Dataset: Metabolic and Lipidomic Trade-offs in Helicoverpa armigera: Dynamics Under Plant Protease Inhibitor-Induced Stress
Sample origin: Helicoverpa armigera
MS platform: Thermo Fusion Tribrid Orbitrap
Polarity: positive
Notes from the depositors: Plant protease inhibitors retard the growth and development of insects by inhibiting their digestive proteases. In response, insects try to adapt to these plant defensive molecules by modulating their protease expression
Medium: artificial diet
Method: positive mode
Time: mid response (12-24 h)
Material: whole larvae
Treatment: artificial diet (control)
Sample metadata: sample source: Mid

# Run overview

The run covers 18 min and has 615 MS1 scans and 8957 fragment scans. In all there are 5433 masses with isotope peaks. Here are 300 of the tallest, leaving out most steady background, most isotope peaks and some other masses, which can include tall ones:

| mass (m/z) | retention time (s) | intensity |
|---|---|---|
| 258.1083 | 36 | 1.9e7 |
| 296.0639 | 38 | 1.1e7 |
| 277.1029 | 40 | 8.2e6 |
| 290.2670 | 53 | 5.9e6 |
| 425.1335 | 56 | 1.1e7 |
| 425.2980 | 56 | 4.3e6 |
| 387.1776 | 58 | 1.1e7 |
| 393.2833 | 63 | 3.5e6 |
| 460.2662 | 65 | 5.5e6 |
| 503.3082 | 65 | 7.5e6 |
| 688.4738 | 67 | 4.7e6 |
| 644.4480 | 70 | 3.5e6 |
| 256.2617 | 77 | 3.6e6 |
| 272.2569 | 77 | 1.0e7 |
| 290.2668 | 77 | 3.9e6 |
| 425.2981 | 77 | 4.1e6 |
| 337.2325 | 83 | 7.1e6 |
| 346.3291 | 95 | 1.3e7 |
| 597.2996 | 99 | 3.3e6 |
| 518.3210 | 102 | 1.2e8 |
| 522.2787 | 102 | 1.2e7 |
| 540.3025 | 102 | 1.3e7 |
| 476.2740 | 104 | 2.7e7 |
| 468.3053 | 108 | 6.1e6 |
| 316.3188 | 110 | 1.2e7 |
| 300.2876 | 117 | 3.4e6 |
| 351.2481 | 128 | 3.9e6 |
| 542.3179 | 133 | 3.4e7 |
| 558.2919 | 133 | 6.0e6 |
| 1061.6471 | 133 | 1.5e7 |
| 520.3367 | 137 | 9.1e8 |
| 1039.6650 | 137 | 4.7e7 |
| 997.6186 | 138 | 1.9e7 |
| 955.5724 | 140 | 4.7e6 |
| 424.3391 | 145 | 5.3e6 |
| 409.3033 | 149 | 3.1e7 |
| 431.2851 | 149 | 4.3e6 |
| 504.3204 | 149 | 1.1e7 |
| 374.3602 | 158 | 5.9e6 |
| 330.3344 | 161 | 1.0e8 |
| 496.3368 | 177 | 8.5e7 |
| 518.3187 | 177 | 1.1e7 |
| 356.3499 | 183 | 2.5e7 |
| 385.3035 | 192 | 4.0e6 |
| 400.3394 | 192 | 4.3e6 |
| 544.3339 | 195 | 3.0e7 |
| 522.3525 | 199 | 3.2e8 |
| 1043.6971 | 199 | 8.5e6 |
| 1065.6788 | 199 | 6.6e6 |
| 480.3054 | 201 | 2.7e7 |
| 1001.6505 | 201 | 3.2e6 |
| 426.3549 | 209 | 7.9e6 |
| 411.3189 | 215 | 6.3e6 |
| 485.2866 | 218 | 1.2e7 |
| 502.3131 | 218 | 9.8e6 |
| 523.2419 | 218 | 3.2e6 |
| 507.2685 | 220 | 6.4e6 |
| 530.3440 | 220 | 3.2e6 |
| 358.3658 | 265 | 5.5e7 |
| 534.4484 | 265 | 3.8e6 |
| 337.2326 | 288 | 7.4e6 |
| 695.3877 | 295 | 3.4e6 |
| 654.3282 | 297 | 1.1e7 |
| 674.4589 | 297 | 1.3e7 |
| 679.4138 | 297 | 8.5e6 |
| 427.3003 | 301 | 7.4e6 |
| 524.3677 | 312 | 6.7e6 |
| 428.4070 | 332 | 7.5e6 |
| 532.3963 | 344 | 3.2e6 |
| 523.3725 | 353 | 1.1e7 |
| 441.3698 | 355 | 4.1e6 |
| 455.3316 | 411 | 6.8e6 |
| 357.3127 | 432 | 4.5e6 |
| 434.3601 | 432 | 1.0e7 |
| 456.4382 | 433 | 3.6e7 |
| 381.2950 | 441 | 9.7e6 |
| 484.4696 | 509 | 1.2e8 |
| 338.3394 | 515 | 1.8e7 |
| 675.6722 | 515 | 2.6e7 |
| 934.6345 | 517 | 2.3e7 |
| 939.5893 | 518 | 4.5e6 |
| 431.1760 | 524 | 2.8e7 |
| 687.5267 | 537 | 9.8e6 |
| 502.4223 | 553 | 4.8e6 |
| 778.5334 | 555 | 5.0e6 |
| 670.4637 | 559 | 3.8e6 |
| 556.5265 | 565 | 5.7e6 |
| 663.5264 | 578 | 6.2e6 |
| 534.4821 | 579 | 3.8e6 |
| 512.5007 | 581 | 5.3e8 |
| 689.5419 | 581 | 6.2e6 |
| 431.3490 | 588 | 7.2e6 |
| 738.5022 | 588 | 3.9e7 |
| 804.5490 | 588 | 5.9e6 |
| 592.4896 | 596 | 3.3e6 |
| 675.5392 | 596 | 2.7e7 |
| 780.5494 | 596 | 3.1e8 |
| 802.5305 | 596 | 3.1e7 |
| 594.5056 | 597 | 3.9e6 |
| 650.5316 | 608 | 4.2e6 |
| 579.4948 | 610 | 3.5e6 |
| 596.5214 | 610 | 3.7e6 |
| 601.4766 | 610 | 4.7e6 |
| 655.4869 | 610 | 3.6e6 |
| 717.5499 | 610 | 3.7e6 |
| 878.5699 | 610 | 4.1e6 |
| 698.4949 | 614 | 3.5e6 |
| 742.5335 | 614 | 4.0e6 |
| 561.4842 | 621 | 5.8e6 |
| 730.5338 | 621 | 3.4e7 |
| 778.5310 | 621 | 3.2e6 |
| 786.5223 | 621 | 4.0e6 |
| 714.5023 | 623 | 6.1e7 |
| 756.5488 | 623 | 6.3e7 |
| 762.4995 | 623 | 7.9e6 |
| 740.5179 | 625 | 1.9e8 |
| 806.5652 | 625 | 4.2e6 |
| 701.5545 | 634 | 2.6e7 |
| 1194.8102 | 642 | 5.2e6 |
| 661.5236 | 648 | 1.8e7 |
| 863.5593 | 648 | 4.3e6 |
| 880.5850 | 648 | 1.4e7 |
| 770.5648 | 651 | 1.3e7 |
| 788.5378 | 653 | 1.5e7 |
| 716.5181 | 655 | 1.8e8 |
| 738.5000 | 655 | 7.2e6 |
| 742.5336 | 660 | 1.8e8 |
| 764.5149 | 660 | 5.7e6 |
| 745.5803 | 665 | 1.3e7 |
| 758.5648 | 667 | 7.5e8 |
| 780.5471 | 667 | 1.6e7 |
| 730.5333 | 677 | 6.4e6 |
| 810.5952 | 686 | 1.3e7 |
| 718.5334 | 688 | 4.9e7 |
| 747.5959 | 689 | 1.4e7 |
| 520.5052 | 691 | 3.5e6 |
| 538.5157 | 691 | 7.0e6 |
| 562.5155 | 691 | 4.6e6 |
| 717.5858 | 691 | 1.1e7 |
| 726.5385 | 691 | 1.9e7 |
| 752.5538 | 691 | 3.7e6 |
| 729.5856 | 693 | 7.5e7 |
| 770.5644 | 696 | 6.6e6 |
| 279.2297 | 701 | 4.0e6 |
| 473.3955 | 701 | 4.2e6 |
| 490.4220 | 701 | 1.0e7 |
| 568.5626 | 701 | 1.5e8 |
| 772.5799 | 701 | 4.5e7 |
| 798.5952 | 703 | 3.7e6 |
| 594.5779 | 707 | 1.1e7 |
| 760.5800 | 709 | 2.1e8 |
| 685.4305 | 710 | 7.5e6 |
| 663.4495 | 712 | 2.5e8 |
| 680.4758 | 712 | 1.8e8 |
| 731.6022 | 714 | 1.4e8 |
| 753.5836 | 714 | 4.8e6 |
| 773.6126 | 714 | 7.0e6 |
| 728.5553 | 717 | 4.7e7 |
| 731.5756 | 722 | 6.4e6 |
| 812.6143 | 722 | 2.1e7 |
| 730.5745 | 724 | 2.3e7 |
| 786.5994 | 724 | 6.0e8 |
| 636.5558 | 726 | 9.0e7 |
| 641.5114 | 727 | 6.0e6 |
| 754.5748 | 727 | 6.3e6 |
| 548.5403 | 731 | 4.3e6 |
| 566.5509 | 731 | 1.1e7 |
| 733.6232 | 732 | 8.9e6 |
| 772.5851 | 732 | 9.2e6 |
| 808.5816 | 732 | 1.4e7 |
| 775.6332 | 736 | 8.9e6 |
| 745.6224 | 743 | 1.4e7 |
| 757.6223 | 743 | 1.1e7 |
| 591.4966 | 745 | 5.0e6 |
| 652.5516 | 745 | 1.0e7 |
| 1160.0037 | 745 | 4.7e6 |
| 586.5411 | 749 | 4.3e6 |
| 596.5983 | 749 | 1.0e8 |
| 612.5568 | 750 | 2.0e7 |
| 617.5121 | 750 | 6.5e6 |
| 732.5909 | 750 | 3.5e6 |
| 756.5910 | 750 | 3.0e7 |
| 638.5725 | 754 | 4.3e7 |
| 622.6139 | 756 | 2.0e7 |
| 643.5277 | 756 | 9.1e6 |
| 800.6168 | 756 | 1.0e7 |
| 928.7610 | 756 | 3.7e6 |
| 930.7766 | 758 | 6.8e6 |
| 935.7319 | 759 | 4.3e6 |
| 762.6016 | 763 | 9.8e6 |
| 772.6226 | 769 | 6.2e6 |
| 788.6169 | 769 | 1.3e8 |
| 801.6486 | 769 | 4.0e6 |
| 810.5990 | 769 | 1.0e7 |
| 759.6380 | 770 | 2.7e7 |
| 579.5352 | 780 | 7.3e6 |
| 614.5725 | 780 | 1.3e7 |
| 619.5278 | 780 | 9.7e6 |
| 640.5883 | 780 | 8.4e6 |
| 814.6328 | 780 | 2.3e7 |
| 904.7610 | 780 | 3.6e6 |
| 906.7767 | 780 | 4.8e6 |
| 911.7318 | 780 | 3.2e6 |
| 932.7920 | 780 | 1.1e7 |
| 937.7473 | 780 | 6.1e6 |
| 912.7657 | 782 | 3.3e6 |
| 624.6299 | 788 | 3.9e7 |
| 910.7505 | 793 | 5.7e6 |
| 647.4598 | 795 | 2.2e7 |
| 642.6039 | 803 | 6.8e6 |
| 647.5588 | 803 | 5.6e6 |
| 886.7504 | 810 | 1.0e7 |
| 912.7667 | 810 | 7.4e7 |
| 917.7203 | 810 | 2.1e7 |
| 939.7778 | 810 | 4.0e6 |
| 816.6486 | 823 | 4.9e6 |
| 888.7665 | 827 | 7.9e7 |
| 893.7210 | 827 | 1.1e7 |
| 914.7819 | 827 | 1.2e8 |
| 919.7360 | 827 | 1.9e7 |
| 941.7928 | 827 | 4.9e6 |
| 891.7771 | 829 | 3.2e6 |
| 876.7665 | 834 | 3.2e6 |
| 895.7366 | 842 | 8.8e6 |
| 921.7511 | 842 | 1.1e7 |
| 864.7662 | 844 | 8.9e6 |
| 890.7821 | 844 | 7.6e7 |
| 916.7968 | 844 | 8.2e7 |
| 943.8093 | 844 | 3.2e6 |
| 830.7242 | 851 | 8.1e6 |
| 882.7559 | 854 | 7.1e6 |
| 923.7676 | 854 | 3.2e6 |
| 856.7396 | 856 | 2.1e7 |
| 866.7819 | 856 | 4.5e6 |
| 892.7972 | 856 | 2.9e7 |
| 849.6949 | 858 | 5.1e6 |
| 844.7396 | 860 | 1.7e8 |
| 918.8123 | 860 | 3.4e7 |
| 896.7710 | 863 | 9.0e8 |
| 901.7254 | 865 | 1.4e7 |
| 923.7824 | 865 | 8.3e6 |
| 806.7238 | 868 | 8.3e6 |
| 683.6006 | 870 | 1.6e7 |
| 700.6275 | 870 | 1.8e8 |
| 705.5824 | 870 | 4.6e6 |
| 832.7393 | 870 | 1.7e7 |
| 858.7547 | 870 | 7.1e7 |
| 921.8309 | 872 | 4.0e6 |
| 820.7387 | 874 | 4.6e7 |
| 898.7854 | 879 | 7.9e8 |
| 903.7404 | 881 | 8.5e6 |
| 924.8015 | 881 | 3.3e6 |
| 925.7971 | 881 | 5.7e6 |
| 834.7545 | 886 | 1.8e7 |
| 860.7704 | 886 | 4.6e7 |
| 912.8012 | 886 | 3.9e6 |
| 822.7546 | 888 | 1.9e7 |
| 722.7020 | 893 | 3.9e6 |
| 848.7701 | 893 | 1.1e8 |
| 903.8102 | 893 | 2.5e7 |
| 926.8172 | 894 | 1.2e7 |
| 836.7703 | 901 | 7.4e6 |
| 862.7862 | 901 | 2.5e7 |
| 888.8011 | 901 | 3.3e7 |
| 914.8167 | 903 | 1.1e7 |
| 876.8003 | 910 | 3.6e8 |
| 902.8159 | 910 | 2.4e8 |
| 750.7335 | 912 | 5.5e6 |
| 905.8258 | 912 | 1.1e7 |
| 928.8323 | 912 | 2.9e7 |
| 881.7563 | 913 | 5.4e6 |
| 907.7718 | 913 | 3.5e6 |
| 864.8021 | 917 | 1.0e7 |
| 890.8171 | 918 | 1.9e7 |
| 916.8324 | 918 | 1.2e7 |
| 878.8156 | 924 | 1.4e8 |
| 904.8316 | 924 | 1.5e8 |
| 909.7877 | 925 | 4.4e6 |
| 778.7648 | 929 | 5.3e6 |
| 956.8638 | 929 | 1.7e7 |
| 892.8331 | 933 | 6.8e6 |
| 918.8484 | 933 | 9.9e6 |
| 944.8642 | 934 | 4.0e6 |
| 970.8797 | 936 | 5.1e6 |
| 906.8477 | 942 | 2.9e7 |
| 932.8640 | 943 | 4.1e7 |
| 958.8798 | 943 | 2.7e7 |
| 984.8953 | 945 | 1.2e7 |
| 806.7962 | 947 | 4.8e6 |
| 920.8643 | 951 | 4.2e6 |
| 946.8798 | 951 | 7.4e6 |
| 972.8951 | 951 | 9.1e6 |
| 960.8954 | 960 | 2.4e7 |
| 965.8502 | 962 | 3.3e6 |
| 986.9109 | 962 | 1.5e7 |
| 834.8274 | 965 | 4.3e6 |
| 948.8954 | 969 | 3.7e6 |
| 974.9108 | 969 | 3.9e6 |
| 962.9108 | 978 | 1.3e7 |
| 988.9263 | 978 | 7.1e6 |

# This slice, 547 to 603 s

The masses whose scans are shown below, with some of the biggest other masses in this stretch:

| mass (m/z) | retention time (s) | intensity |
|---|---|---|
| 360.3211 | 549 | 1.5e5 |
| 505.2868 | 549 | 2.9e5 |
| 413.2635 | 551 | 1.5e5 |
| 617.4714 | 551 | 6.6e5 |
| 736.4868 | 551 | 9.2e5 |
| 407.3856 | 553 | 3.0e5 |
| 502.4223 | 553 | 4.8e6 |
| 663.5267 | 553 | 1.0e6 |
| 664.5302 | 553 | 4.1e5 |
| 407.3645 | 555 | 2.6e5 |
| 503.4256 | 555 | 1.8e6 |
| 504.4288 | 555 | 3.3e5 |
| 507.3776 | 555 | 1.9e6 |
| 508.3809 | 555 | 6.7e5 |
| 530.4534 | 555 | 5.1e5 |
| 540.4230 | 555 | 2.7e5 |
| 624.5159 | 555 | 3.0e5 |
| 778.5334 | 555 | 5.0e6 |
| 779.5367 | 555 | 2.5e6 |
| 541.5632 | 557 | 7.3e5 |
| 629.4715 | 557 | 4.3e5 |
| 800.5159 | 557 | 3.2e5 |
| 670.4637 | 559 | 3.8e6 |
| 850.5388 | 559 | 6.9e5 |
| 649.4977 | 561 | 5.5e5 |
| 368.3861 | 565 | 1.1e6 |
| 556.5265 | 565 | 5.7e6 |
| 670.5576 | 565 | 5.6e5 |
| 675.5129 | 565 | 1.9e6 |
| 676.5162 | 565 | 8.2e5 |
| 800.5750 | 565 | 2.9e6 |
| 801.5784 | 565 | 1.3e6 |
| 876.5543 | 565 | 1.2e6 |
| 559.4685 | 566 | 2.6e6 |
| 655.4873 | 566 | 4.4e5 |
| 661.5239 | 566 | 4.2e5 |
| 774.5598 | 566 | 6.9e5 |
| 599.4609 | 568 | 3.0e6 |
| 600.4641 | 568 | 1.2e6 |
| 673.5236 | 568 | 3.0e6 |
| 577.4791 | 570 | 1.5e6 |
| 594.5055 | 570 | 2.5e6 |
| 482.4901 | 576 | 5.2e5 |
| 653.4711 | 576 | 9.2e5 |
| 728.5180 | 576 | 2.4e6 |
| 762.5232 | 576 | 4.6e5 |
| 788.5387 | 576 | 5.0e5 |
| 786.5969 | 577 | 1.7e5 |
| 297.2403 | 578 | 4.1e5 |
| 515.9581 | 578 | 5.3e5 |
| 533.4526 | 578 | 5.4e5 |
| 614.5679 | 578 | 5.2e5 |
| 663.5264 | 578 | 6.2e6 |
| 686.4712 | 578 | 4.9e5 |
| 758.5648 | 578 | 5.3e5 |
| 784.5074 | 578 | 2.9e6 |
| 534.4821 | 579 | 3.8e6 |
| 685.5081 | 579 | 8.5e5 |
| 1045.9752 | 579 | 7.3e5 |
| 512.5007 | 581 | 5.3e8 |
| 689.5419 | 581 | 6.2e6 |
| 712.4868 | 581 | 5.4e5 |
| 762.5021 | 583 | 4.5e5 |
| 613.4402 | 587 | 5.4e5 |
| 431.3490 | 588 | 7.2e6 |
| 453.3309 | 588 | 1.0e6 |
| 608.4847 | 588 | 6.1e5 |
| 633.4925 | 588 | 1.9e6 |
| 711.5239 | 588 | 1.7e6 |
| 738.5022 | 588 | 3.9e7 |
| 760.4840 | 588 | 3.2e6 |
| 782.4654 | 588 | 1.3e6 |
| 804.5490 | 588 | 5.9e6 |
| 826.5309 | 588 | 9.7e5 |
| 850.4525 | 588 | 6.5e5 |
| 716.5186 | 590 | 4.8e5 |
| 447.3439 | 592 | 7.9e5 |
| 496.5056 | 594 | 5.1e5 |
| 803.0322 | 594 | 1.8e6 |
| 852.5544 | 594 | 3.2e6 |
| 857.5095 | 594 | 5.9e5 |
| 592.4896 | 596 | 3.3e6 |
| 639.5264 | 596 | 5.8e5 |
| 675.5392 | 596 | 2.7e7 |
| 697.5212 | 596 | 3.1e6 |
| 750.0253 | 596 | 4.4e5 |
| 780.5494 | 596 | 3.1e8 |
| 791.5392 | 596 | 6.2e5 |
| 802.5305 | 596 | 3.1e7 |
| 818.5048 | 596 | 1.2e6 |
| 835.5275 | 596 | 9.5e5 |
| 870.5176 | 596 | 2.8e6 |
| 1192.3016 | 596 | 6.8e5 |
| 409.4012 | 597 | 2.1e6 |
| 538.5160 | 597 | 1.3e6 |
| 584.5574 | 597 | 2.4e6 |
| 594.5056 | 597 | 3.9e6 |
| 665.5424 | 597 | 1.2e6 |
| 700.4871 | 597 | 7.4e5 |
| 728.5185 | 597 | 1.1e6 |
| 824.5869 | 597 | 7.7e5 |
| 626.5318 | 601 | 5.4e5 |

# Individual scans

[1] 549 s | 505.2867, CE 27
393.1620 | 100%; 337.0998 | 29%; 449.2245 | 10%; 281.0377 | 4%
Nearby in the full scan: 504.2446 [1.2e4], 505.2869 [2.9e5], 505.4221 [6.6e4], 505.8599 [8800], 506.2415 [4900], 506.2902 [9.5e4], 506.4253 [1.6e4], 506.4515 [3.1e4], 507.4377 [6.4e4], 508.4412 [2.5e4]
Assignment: Best ion formula, uncertain: C29H46O3PS+. (p = 0.73).
Candidates for C29H45O3PS [M+H]+, with the chance of each: 16% CSP(=O)(Oc1ccc(C(C)(C)C)cc1C(C)(C)C)Oc1ccc(C(C)(C)C)cc1C(C)(C)C (in silico); 84% not listed
Annotated peaks: 449.2245: C25H38O3PS+; 393.1620: C21H30O3PS+; 337.0998: C17H22O3PS+; 281.0377: C13H14O3PS+

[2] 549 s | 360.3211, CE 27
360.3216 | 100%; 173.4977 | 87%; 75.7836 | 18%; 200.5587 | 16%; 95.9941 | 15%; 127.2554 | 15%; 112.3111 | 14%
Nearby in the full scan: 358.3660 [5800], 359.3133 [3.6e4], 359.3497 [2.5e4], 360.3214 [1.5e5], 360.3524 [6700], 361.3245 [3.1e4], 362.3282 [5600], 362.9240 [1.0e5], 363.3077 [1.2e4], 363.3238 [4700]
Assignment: Composition C22H43NNaO+; not identified further. Another ion of the same compound would help confirm this. Some main peaks are unassigned, so the spectrum may be mixed.

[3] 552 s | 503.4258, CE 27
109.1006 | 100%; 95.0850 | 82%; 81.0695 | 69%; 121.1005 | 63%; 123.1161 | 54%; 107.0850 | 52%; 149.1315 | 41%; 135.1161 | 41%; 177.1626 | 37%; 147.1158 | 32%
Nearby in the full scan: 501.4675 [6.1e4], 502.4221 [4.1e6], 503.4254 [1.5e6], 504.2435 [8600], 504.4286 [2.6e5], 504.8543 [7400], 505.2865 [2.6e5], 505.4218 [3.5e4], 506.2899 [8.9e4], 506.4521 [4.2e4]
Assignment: C32H56NO3+; most likely C32H52O3 as [M+NH4]+. No structure assigned. The selected precursor is its M+1 isotope peak. (p = 0.87)

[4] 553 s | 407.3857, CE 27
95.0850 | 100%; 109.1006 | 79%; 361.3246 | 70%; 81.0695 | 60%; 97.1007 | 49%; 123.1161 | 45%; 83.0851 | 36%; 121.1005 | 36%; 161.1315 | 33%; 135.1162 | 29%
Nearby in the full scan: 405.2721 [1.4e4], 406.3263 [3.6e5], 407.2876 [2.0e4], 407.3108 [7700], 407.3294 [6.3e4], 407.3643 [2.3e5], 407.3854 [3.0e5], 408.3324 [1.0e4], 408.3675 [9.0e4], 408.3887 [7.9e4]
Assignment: Small ions: 97.1007 C7H13+, 83.0851 C6H11+. The spectrum may be mixed.

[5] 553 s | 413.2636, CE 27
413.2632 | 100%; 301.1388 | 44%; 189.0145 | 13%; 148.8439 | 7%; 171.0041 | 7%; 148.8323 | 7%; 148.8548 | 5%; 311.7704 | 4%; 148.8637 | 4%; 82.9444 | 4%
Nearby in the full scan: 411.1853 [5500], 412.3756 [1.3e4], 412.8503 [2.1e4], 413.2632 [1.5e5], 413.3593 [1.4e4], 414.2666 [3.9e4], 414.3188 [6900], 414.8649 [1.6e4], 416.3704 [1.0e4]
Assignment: Tentatively Diisooctyl phthalate, CC(C)CCCCCOC(=O)c1ccccc1C(=O)OCCCCCC(C)C or a related isomer (C24H38O4, [M+Na]+). (p = 0.56).
Annotated peaks: 413.2632: C24H38NaO4+ (precursor); 301.1388: C16H22NaO4+; 189.0145: C8H6NaO4+

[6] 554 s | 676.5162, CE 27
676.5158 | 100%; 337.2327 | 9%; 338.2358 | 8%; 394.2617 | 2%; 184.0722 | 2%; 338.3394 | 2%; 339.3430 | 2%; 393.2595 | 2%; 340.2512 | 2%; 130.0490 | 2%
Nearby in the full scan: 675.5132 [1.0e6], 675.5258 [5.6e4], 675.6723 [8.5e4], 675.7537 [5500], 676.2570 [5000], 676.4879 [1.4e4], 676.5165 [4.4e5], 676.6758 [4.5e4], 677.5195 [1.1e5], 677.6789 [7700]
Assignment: Best ion formula, uncertain: C39H72NaO7+. The selected precursor is its M+1 isotope peak.

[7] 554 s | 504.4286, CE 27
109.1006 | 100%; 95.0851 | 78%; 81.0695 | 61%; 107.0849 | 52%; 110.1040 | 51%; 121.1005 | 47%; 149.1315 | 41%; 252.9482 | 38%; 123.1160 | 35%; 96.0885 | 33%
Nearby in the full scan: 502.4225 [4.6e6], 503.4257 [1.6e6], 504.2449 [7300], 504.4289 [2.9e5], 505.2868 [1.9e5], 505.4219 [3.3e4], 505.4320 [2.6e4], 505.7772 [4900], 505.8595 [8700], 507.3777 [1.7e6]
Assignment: Best ion formula, uncertain: C32H56NO3+. The selected precursor is its M+2 isotope peak. (p = 0.66)

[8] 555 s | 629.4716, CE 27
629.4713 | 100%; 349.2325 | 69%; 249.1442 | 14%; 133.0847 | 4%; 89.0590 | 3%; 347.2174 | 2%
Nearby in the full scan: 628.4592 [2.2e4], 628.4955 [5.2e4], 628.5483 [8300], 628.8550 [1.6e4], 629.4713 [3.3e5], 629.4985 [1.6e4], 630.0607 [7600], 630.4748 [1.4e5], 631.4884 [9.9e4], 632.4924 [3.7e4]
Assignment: C37H66NaO6+; most likely C37H66O6 as [M+Na]+. No structure assigned. Another ion of the same compound would help confirm this. (p = 0.74)

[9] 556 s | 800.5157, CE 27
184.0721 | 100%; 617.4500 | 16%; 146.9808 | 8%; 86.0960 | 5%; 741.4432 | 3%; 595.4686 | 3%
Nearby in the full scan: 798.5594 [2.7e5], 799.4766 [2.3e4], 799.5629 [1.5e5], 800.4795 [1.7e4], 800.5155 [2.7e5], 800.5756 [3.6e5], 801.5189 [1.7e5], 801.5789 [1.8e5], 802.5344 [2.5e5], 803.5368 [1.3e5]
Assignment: Best ion formula, uncertain: C44H76NNaO8P+. (p = 0.81) Likely class: Glycerophospholipids. The spectrum may be mixed.
Annotated peaks: 146.9808: C2H5NaO4P+; 86.0960: C5H12N+

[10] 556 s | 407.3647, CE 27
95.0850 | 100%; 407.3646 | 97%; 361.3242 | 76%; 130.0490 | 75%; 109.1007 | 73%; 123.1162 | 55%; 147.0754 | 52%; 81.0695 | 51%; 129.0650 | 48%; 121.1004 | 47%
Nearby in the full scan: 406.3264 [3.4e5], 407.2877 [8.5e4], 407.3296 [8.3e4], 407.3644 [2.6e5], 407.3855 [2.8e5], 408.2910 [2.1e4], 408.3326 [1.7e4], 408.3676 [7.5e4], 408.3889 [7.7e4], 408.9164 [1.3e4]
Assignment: Composition C30H47+; not identified further. A better scan would help confirm this. (p = 0.95) The spectrum may be mixed.
Annotated peaks: 407.3646: C30H47+ (precursor); 123.1162: C9H15+; 121.1004: C9H13+; 109.1007: C8H13+; 95.0850: C7H11+; 81.0695: C6H9+

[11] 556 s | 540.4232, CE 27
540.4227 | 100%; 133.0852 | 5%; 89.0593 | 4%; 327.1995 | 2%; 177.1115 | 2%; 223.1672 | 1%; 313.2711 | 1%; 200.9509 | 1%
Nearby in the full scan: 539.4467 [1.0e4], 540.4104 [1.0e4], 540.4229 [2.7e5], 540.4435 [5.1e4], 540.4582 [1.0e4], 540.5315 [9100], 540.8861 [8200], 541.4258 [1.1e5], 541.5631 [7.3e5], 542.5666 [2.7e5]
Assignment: Best ion formula, uncertain: C31H58NO6+. A better scan would help confirm this. (p = 0.84).
Annotated peaks: 540.4227: C31H58NO6+ (precursor); 313.2711: C19H37O3+; 223.1672: C14H23O2+

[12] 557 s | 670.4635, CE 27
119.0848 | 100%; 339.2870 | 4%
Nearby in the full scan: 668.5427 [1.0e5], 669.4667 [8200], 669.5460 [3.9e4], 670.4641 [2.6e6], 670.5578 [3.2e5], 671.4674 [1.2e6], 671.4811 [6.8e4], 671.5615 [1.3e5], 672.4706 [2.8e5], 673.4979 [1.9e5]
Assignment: Best ion formula, uncertain: C40H64NO7+. A better scan would help confirm this. (p = 0.74).
Annotated peaks: 339.2870: C21H39O3+; 119.0848: C9H11+

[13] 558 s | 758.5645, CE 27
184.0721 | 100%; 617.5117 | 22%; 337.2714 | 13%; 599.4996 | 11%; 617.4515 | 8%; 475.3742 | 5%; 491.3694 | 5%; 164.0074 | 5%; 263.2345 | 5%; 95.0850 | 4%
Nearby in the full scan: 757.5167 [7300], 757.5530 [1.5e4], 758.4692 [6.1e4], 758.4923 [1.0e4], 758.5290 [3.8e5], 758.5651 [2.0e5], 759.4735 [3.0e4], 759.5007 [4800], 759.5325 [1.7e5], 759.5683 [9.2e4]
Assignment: Best ion formula, uncertain: C42H81NO8P+. (p = 0.76) The spectrum may be mixed.
Annotated peaks: 617.5117: C39H69O5+; 617.4515: C34H66O7P+; 599.4996: C39H67O4+; 491.3694: C30H51O5+; 475.3742: C30H51O4+; 337.2714: C21H37O3+; 263.2345: C18H31O+; 184.0721: C5H15NO4P+; 95.0850: C7H11+

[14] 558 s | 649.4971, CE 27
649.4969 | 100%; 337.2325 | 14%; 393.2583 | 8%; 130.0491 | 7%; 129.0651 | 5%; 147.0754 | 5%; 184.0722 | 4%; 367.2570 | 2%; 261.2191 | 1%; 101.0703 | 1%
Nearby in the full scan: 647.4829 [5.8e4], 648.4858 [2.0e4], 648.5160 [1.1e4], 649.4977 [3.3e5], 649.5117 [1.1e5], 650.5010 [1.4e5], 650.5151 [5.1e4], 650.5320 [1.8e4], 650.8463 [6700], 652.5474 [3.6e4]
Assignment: Best ion formula, uncertain: C37H70NaO7+. (p = 0.59).
Annotated peaks: 649.4969: C37H70NaO7+ (precursor); 393.2583: C21H38NaO5+; 147.0754: C8H12NaO+

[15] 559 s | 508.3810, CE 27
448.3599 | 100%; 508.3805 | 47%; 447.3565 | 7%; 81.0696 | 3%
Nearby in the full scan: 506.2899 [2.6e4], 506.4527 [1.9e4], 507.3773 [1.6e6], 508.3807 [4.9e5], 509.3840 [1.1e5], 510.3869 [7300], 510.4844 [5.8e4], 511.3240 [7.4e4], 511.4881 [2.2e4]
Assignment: C32H52NaO3+; most likely C32H52O3 as [M+Na]+. No structure assigned. The selected precursor is its M+1 isotope peak. (p = 0.77)

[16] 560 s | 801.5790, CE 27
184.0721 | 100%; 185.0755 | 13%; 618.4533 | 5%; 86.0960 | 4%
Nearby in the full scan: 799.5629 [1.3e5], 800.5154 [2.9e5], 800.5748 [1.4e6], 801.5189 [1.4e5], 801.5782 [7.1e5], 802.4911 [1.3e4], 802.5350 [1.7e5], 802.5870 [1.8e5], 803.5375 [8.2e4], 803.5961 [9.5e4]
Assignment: Probably PC 36:3;O, C44H82NO9P, as [M+H]+. The selected precursor is its M+1 isotope peak. (p = 0.81)

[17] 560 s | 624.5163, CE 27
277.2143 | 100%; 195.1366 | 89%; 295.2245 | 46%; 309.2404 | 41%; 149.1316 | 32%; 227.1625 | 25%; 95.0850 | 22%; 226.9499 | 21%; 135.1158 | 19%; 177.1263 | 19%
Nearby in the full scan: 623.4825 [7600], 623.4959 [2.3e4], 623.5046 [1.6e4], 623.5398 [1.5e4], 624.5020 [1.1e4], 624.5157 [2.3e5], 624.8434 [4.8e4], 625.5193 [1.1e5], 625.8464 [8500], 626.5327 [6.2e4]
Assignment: Comes out with scan 8, and together they fit one molecule, C37H66O6, as [M+Na]+ there and [M+NH4]+ here. That would make the ion C37H70NO6+.
Annotated peaks: 309.2404: C19H33O3+; 295.2245: C18H31O3+; 277.2143: C18H29O2+; 227.1625: C13H23O3+; 195.1366: C12H19O2+; 177.1263: C12H17O+; 149.1316: C11H17+; 135.1158: C10H15+; 95.0850: C7H11+

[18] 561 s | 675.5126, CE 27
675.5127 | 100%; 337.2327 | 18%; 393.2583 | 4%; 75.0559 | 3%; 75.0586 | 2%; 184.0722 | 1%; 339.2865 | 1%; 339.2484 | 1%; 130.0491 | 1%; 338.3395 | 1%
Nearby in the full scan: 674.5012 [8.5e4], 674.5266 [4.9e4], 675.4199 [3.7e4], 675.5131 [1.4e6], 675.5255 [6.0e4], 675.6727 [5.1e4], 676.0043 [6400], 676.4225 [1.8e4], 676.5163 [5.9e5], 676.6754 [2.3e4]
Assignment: Best ion formula, uncertain: C39H72NaO7+. (p = 0.53)

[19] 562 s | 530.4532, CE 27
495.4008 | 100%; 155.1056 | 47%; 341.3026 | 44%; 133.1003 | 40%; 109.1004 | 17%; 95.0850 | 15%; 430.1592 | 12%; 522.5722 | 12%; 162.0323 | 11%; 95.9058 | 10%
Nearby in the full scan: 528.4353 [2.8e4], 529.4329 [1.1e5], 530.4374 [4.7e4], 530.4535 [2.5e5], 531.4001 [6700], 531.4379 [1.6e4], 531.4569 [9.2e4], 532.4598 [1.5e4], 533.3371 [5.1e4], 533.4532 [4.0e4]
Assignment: Formula candidates: C34H60NO3+ 0.73. Top candidate: [M+H]+ of C34H59NO3. If C34H60NO3+: assigned ions: 341.3026 C21H41O3+, 155.1056 C9H15O2+, 133.1003 C10H13+, 109.1004 C8H13+, 95.0850 C7H11+.

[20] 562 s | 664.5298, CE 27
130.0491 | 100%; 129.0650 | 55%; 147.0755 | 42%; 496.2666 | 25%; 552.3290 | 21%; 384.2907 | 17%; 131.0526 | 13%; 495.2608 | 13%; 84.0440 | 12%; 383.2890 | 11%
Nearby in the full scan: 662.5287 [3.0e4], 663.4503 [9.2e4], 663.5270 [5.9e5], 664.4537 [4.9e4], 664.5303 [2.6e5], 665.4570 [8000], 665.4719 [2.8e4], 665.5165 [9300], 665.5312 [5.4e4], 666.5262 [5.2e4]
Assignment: C39H71N2O6+; most likely C39H70N2O6 as [M+H]+. No structure assigned. The selected precursor is its M+1 isotope peak. (p = 0.88)

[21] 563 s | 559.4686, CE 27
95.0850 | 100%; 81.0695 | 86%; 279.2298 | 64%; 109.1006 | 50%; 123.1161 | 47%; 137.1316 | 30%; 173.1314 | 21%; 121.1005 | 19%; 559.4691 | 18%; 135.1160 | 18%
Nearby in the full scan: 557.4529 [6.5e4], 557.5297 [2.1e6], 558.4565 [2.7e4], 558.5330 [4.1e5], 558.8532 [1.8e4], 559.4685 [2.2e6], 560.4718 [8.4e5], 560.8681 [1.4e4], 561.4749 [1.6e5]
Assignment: Best ion formula, uncertain: C36H63O4+. (p = 0.82).
Annotated peaks: 559.4691: C36H63O4+ (precursor); 279.2298: C18H31O2+; 173.1314: C13H17+; 137.1316: C10H17+; 135.1160: C10H15+; 123.1161: C9H15+; 121.1005: C9H13+; 109.1006: C8H13+; 95.0850: C7H11+; 81.0695: C6H9+

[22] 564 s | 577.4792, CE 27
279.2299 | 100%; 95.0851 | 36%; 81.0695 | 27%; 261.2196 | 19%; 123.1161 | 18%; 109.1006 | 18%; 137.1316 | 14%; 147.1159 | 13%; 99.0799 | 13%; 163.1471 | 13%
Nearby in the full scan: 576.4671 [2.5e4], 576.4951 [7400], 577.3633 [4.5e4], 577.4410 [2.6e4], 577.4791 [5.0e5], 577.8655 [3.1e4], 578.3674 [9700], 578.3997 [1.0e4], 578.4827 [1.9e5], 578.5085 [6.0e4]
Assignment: Best ion formula, uncertain: C36H65O5+. (p = 0.90).
Annotated peaks: 279.2299: C18H31O2+; 261.2196: C18H29O+; 163.1471: C12H19+; 147.1159: C11H15+; 137.1316: C10H17+; 123.1161: C9H15+; 109.1006: C8H13+; 99.0799: C6H11O+; 95.0851: C7H11+; 81.0695: C6H9+

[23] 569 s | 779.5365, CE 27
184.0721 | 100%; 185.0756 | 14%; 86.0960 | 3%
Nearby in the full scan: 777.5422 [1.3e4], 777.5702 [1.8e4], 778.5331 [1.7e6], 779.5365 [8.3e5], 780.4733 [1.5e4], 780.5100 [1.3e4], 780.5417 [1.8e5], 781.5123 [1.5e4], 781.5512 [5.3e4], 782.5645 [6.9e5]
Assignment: Tentatively the lipid PC 36:6 (C44H76NO8P, [M+H]+). The selected precursor is its M+1 isotope peak. (p = 0.63)

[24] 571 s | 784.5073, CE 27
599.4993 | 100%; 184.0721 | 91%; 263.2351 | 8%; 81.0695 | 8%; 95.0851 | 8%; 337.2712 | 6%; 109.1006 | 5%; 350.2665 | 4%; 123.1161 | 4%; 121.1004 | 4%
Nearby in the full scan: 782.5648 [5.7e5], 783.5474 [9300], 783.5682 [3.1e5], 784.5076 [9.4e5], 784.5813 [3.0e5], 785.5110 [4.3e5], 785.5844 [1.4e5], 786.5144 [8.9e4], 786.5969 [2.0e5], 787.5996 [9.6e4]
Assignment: Level 3: PS 36:4 | C42H74NO10P | [M+H]+.
Annotated peaks: 599.4993: C39H67O4+; 350.2665: C21H36NO3+; 337.2712: C21H37O3+; 263.2351: C18H31O+; 109.1006: C8H13+; 95.0851: C7H11+; 81.0695: C6H9+

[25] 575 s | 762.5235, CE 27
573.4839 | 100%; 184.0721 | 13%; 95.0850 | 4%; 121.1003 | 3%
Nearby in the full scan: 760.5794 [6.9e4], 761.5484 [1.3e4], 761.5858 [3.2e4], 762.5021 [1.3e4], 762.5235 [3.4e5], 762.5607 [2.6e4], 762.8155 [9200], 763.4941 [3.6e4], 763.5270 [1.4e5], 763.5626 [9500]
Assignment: Lipid: PG 34:3 (C40H73O10P, [M+NH4]+).
Annotated peaks: 573.4839: C37H65O4+; 95.0850: C7H11+

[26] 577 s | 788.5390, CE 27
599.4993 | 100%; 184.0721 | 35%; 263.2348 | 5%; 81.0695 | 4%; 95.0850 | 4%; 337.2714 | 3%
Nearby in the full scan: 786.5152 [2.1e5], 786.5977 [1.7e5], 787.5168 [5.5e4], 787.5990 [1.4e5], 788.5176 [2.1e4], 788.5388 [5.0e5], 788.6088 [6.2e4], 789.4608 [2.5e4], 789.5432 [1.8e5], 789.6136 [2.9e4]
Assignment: Composition C42H79NO10P+; not identified further. (p = 0.92).
Annotated peaks: 599.4993: C39H67O4+; 263.2348: C18H31O+; 184.0721: C5H15NO4P+

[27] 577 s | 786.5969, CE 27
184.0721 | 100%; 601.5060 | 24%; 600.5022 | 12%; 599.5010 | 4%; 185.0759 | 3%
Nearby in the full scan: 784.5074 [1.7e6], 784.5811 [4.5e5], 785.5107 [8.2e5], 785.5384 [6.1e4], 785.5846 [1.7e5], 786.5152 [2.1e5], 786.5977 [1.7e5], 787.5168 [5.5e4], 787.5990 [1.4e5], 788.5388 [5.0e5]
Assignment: Best ion formula, uncertain: C44H85NO8P+. (p = 0.65) The spectrum may be mixed.
Annotated peaks: 600.5022: C35H71NO4P+; 184.0721: C5H15NO4P+

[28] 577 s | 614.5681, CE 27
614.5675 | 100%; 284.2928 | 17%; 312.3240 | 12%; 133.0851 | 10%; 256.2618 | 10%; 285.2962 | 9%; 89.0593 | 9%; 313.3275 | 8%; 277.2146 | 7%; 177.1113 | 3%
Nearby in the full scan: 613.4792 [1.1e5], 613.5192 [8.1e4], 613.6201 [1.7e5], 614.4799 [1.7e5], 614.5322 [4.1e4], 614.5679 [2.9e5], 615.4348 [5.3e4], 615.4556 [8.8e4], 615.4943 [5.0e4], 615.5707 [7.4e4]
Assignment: Small ions: 89.0593 C4H9O2+.

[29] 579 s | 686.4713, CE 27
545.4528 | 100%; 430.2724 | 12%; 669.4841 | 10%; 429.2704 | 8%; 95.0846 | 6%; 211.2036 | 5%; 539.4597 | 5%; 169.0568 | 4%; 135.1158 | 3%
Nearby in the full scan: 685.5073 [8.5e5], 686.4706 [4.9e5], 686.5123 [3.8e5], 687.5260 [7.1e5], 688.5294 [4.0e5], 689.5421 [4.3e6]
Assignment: Lipid: PE 32:3 (C37H68NO8P, [M+H]+).
Annotated peaks: 545.4528: C35H61O4+; 430.2724: C22H41NO5P+; 211.2036: C14H27O+; 95.0846: C7H11+

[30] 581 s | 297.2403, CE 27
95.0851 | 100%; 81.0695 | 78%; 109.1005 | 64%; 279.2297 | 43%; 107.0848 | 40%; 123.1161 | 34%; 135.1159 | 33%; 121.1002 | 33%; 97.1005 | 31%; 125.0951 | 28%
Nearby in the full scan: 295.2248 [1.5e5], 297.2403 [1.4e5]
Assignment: Composition C18H33O3+; not identified further. (p = 1.00).
Annotated peaks: 279.2297: C18H31O2+; 135.1159: C10H15+; 125.0951: C8H13O+; 123.1161: C9H15+; 121.1002: C9H13+; 109.1005: C8H13+; 107.0848: C8H11+; 97.1005: C7H13+; 95.0851: C7H11+; 81.0695: C6H9+

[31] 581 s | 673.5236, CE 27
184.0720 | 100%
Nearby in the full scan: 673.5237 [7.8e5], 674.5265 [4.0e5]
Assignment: C37H74N2O6P+; most likely C37H73N2O6P as [M+H]+. No structure assigned. (p = 1.00).
Annotated peaks: 184.0720: C5H15NO4P+

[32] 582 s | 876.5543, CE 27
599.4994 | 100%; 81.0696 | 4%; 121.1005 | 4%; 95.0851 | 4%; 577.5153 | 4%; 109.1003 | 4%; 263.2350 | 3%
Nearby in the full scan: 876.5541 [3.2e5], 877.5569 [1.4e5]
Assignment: Fragments are those of a phosphatidylinositol. Mass fits PI 36:4, C45H79O13P, as [M+NH4]+. Sum composition; the individual chains are not resolved.
Annotated peaks: 599.4994: C39H67O4+; 121.1005: C9H13+; 81.0696: C6H9+

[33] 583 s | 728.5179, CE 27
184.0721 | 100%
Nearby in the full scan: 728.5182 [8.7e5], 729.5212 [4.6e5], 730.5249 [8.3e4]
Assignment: [M+H]+ of PC 32:3, C40H74NO8P. (p = 0.97).
Annotated peaks: 184.0721: C5H15NO4P+

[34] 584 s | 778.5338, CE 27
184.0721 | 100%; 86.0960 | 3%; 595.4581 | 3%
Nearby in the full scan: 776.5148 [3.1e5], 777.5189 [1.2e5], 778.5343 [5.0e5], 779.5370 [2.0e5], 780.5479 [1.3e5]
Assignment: Fragments are those of a phosphatidylcholine. Mass fits PC 36:6, C44H76NO8P, as [M+H]+. Only the total of carbons and double bonds is known.
Annotated peaks: 184.0721: C5H15NO4P+

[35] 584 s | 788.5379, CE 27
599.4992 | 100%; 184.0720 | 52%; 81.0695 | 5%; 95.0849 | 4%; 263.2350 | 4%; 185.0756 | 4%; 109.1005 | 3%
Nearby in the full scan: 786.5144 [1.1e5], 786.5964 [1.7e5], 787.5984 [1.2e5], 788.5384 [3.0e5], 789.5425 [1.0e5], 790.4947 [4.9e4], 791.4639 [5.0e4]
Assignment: Composition C42H79NO10P+; not identified further. (p = 0.92).
Annotated peaks: 599.4992: C39H67O4+; 184.0720: C5H15NO4P+; 81.0695: C6H9+

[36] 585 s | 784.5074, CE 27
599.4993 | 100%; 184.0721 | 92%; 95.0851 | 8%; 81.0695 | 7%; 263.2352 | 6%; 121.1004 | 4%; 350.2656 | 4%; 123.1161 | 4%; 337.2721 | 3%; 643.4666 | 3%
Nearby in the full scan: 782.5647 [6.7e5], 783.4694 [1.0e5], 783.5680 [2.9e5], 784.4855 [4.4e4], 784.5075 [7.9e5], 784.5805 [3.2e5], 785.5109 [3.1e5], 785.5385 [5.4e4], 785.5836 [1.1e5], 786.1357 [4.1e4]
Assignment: phosphatidylserine; PS 36:4; C42H74NO10P; [M+H]+.
Annotated peaks: 599.4993: C39H67O4+; 263.2352: C18H31O+; 95.0851: C7H11+; 81.0695: C6H9+

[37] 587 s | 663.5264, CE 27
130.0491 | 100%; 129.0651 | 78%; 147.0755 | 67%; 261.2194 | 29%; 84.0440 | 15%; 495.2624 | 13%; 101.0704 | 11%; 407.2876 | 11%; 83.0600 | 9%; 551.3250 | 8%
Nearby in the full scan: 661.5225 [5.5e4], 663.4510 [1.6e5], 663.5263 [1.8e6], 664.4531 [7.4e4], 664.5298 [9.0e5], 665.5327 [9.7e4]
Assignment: C39H71N2O6+; most likely C39H70N2O6 as [M+H]+. No structure assigned. (p = 0.92).
Candidates for C39H70N2O6 [M+H]+, with the chance of each: 19% CCCCCC=CCC=CC(CCCCCCC(=O)NC(CCC(N)=O)C(=O)O)OC(=O)CCCCCCCCCCCCCCC (in silico); 81% not listed
Annotated peaks: 407.2876: C23H39N2O4+; 261.2194: C18H29O+; 147.0755: C5H11N2O3+; 130.0491: C5H8NO3+; 129.0651: C5H9N2O2+; 101.0704: C4H9N2O+; 84.0440: C4H6NO+; 83.0600: C4H7N2+

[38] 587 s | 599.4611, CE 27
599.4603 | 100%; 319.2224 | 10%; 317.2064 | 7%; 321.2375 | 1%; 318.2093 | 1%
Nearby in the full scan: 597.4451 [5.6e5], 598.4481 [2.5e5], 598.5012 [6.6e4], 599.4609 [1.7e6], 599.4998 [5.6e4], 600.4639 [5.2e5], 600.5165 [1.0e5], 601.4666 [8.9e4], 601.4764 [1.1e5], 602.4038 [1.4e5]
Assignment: This mass peaks at the same time as that of scan 22, and the two masses fit one molecule, C36H64O5, as [M+H]+ there and [M+Na]+ here. That would make the ion C36H64NaO5+.

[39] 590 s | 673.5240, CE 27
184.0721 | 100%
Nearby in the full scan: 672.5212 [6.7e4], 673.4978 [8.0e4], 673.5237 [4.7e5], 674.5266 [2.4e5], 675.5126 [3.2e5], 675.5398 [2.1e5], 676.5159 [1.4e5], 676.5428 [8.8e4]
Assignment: [M+H]+ of SM 32:2;O2, C37H73N2O6P (rule-based lipid annotation). Only the total of carbons and double bonds is known.
Annotated peaks: 184.0721: C5H15NO4P+

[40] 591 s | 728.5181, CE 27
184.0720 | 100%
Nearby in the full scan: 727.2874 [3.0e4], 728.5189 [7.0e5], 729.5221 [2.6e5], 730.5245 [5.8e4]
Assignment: [M+H]+ of PC 32:3, C40H74NO8P. (p = 0.97).
Annotated peaks: 184.0720: C5H15NO4P+

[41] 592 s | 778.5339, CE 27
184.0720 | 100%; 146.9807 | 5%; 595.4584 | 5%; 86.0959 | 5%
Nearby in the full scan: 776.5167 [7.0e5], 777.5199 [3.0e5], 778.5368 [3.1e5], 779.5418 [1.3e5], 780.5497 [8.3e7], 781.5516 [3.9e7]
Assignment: C44H77NO8P+; most likely C44H76NO8P as [M+H]+. No structure assigned. (p = 0.97). Likely class: Glycerophospholipids.
Annotated peaks: 184.0720: C5H15NO4P+; 86.0959: C5H12N+

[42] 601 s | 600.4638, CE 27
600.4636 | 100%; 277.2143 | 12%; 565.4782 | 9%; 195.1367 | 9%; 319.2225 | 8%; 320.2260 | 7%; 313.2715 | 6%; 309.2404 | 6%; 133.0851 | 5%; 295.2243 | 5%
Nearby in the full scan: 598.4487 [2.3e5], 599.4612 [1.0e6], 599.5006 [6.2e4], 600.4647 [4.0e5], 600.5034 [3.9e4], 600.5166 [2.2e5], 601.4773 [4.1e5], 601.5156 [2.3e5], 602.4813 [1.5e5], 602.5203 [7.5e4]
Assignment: Tentatively Polidocanol, CCCCCCCCCCCCOCCOCCOCCOCCOCCOCCOCCOCCOCCO or a related isomer (C30H62O10, [M+NH4]+). (p = 0.62).
Annotated peaks: 600.4636: C30H66NO10+ (precursor); 319.2225: C20H31O3+; 313.2715: C19H37O3+; 309.2404: C19H33O3+; 295.2243: C18H31O3+; 277.2143: C18H29O2+; 195.1367: C12H19O2+; 133.0851: C6H13O3+

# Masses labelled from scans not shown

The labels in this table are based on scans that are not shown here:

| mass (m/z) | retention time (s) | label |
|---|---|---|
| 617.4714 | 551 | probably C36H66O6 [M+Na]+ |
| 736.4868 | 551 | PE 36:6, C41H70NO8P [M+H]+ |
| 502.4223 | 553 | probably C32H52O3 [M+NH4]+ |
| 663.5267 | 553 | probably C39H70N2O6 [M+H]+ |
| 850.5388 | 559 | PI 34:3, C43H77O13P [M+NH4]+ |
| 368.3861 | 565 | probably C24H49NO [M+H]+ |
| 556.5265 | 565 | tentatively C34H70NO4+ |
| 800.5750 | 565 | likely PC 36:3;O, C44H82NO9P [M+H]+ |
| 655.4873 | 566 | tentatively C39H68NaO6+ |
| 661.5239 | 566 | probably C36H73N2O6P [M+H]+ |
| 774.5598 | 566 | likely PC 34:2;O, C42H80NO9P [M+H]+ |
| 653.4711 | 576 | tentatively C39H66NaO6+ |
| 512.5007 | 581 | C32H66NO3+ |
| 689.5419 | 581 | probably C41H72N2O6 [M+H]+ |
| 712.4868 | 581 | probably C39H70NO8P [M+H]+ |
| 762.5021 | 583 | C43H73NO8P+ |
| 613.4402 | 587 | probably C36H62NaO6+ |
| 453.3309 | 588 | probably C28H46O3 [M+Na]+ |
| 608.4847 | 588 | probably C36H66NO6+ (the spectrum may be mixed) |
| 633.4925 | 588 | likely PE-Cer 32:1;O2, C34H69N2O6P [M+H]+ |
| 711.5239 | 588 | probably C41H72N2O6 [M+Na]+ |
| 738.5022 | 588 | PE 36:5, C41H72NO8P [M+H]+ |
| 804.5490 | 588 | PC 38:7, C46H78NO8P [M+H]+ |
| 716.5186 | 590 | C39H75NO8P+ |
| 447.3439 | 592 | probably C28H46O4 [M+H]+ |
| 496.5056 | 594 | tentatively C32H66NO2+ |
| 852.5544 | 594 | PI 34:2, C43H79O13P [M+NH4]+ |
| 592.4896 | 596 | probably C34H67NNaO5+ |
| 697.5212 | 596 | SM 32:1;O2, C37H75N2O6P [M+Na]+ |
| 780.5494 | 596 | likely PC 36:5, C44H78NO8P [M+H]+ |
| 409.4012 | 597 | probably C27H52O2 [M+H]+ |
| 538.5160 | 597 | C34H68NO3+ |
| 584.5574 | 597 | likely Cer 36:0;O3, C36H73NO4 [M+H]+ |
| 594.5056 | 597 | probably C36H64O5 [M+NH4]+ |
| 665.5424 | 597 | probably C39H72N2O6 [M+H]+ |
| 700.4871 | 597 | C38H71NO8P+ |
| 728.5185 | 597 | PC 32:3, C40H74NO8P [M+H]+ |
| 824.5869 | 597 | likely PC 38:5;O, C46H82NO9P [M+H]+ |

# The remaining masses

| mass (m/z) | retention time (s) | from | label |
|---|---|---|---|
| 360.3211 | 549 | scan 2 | probably C22H43NNaO+ (the spectrum may be mixed) |
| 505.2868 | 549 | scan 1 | tentatively C29H46O3PS+ |
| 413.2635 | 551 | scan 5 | tentatively Diisooctyl phthalate or an isomer, C24H38O4 [M+Na]+, usually a lab contaminant |
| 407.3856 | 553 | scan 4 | unassigned |
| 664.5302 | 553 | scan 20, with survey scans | probably an isotope peak of 663.5267 |
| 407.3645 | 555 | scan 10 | probably C30H47+ (the spectrum may be mixed) |
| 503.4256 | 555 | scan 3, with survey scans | probably an isotope peak of 502.4223 |
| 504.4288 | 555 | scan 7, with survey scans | probably an isotope peak of 502.4223 |
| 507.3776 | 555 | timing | probably [M+Na]+ of the molecule that gives 502.4223 (C32H52O3) |
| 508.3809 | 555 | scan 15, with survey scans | probably an isotope peak of 507.3776 |
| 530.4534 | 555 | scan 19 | unassigned |
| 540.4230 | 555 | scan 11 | tentatively C31H58NO6+ |
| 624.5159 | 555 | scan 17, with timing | probably [M+NH4]+ of the molecule that gives 629.4715 (C37H66O6) |
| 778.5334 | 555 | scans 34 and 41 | PC 36:6, C44H76NO8P [M+H]+ |
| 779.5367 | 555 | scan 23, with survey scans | probably an isotope peak of 778.5334 |
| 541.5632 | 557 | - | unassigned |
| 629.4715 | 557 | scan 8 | probably C37H66O6 [M+Na]+ |
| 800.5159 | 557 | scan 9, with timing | probably [M+Na]+ of the molecule that gives 778.5334 (PC 36:6) |
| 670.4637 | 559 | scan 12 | tentatively C40H64NO7+ |
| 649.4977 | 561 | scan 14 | tentatively C37H70NaO7+ |
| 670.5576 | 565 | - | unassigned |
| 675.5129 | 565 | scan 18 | tentatively C39H72NaO7+ |
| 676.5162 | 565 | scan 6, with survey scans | probably an isotope peak of 675.5129 |
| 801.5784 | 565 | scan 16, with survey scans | probably an isotope peak of 800.5750 |
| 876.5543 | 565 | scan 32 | PI 36:4, C45H79O13P [M+NH4]+ |
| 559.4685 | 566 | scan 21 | tentatively C36H63O4+ |
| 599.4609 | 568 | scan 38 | probably C36H64O5 [M+Na]+ |
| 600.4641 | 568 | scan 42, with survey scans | probably an isotope peak of 599.4609, and not the ion that its scan alone suggests |
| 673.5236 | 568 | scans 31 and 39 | SM 32:2;O2, C37H73N2O6P [M+H]+ |
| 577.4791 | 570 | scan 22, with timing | probably [M+H]+ of the molecule that gives 599.4609 (C36H64O5) |
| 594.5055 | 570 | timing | probably [M+NH4]+ of the molecule that gives 599.4609 (C36H64O5) |
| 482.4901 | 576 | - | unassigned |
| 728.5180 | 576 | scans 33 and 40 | PC 32:3, C40H74NO8P [M+H]+ |
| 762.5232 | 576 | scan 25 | PG 34:3 or its isomer BMP, C40H73O10P [M+NH4]+ |
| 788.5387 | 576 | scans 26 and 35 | C42H79NO10P+ |
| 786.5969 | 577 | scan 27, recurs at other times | tentatively C44H85NO8P+ (the spectrum may be mixed) (perhaps background, or a peak's tail) |
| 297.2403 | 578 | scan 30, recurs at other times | C18H33O3+ (perhaps background, or a peak's tail) |
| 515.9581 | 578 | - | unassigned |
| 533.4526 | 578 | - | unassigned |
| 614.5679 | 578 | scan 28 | unassigned |
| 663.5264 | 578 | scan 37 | probably C39H70N2O6 [M+H]+ |
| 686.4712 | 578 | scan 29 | PE 32:3, C37H68NO8P [M+H]+ |
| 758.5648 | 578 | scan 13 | tentatively C42H81NO8P+ (the spectrum may be mixed) |
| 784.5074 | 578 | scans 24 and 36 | PS 36:4, C42H74NO10P [M+H]+ |
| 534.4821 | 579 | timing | probably [M+Na]+ of the molecule that gives 512.5007 (C32H65NO3) |
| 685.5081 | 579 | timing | probably [M+Na]+ of the molecule that gives 663.5264 (C39H70N2O6) |
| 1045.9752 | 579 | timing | probably [2M+Na]+ of the molecule that gives 512.5007 (C32H65NO3) |
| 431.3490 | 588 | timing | probably [M+H]+ of the molecule that gives 453.3309 (C28H46O3) |
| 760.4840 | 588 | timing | probably [M+Na]+ of the molecule that gives 738.5022 (PE 36:5) |
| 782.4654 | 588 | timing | probably [M+2Na-H]+ of the molecule that gives 738.5022 (PE 36:5) |
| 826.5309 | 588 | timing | probably [M+Na]+ of the molecule that gives 804.5490 (PC 38:7) |
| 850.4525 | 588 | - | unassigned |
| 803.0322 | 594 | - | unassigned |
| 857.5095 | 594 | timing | probably [M+Na]+ of the molecule that gives 852.5544 (PI 34:2) |
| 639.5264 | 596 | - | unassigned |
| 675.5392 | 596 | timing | probably [M+H]+ of the molecule that gives 697.5212 (SM 32:1;O2) |
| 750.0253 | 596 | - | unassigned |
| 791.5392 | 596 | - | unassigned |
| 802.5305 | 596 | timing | probably [M+Na]+ of the molecule that gives 780.5494 (likely PC 36:5) |
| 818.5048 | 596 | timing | probably [M+K]+ of the molecule that gives 780.5494 (likely PC 36:5) |
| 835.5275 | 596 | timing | probably [M+H]+ of the molecule that gives 852.5544 (PI 34:2) |
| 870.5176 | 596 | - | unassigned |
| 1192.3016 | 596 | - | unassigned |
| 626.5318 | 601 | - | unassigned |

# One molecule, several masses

- At 553 s, 2 masses probably come from one molecule, C32H52O3: 502.4223 [M+NH4]+ and 507.3776 [M+Na]+.
- At 555 s, 2 masses probably come from one molecule, PC 36:6 (C44H76NO8P): 778.5334 [M+H]+ and 800.5159 [M+Na]+.
- At 557 s, 2 masses probably come from one molecule, C37H66O6: 629.4715 [M+Na]+ and 624.5159 [M+NH4]+.
- At 568 s, 3 masses probably come from one molecule, C36H64O5: 599.4609 [M+Na]+, 577.4791 [M+H]+ and 594.5055 [M+NH4]+.
- At 578 s, 2 masses probably come from one molecule, C39H70N2O6: 663.5264 [M+H]+ and 685.5081 [M+Na]+.
- At 581 s, 3 masses probably come from one molecule, C32H65NO3: 512.5007 [M+H]+, 534.4821 [M+Na]+ and 1045.9752 [2M+Na]+.
- At 588 s, 3 masses probably come from one molecule, PE 36:5 (C41H72NO8P): 738.5022 [M+H]+, 760.4840 [M+Na]+ and 782.4654 [M+2Na-H]+.
- At 588 s, 2 masses probably come from one molecule, PC 38:7 (C46H78NO8P): 804.5490 [M+H]+ and 826.5309 [M+Na]+.
- At 588 s, 2 masses probably come from one molecule, C28H46O3: 453.3309 [M+Na]+ and 431.3490 [M+H]+.
- At 594 s, 3 masses probably come from one molecule, PI 34:2 (C43H79O13P): 852.5544 [M+NH4]+, 835.5275 [M+H]+ and 857.5095 [M+Na]+.
- At 596 s, 3 masses probably come from one molecule, likely PC 36:5 (C44H78NO8P): 780.5494 [M+H]+, 802.5305 [M+Na]+ and 818.5048 [M+K]+.
- At 596 s, 2 masses probably come from one molecule, SM 32:1;O2 (C37H75N2O6P): 697.5212 [M+Na]+ and 675.5392 [M+H]+.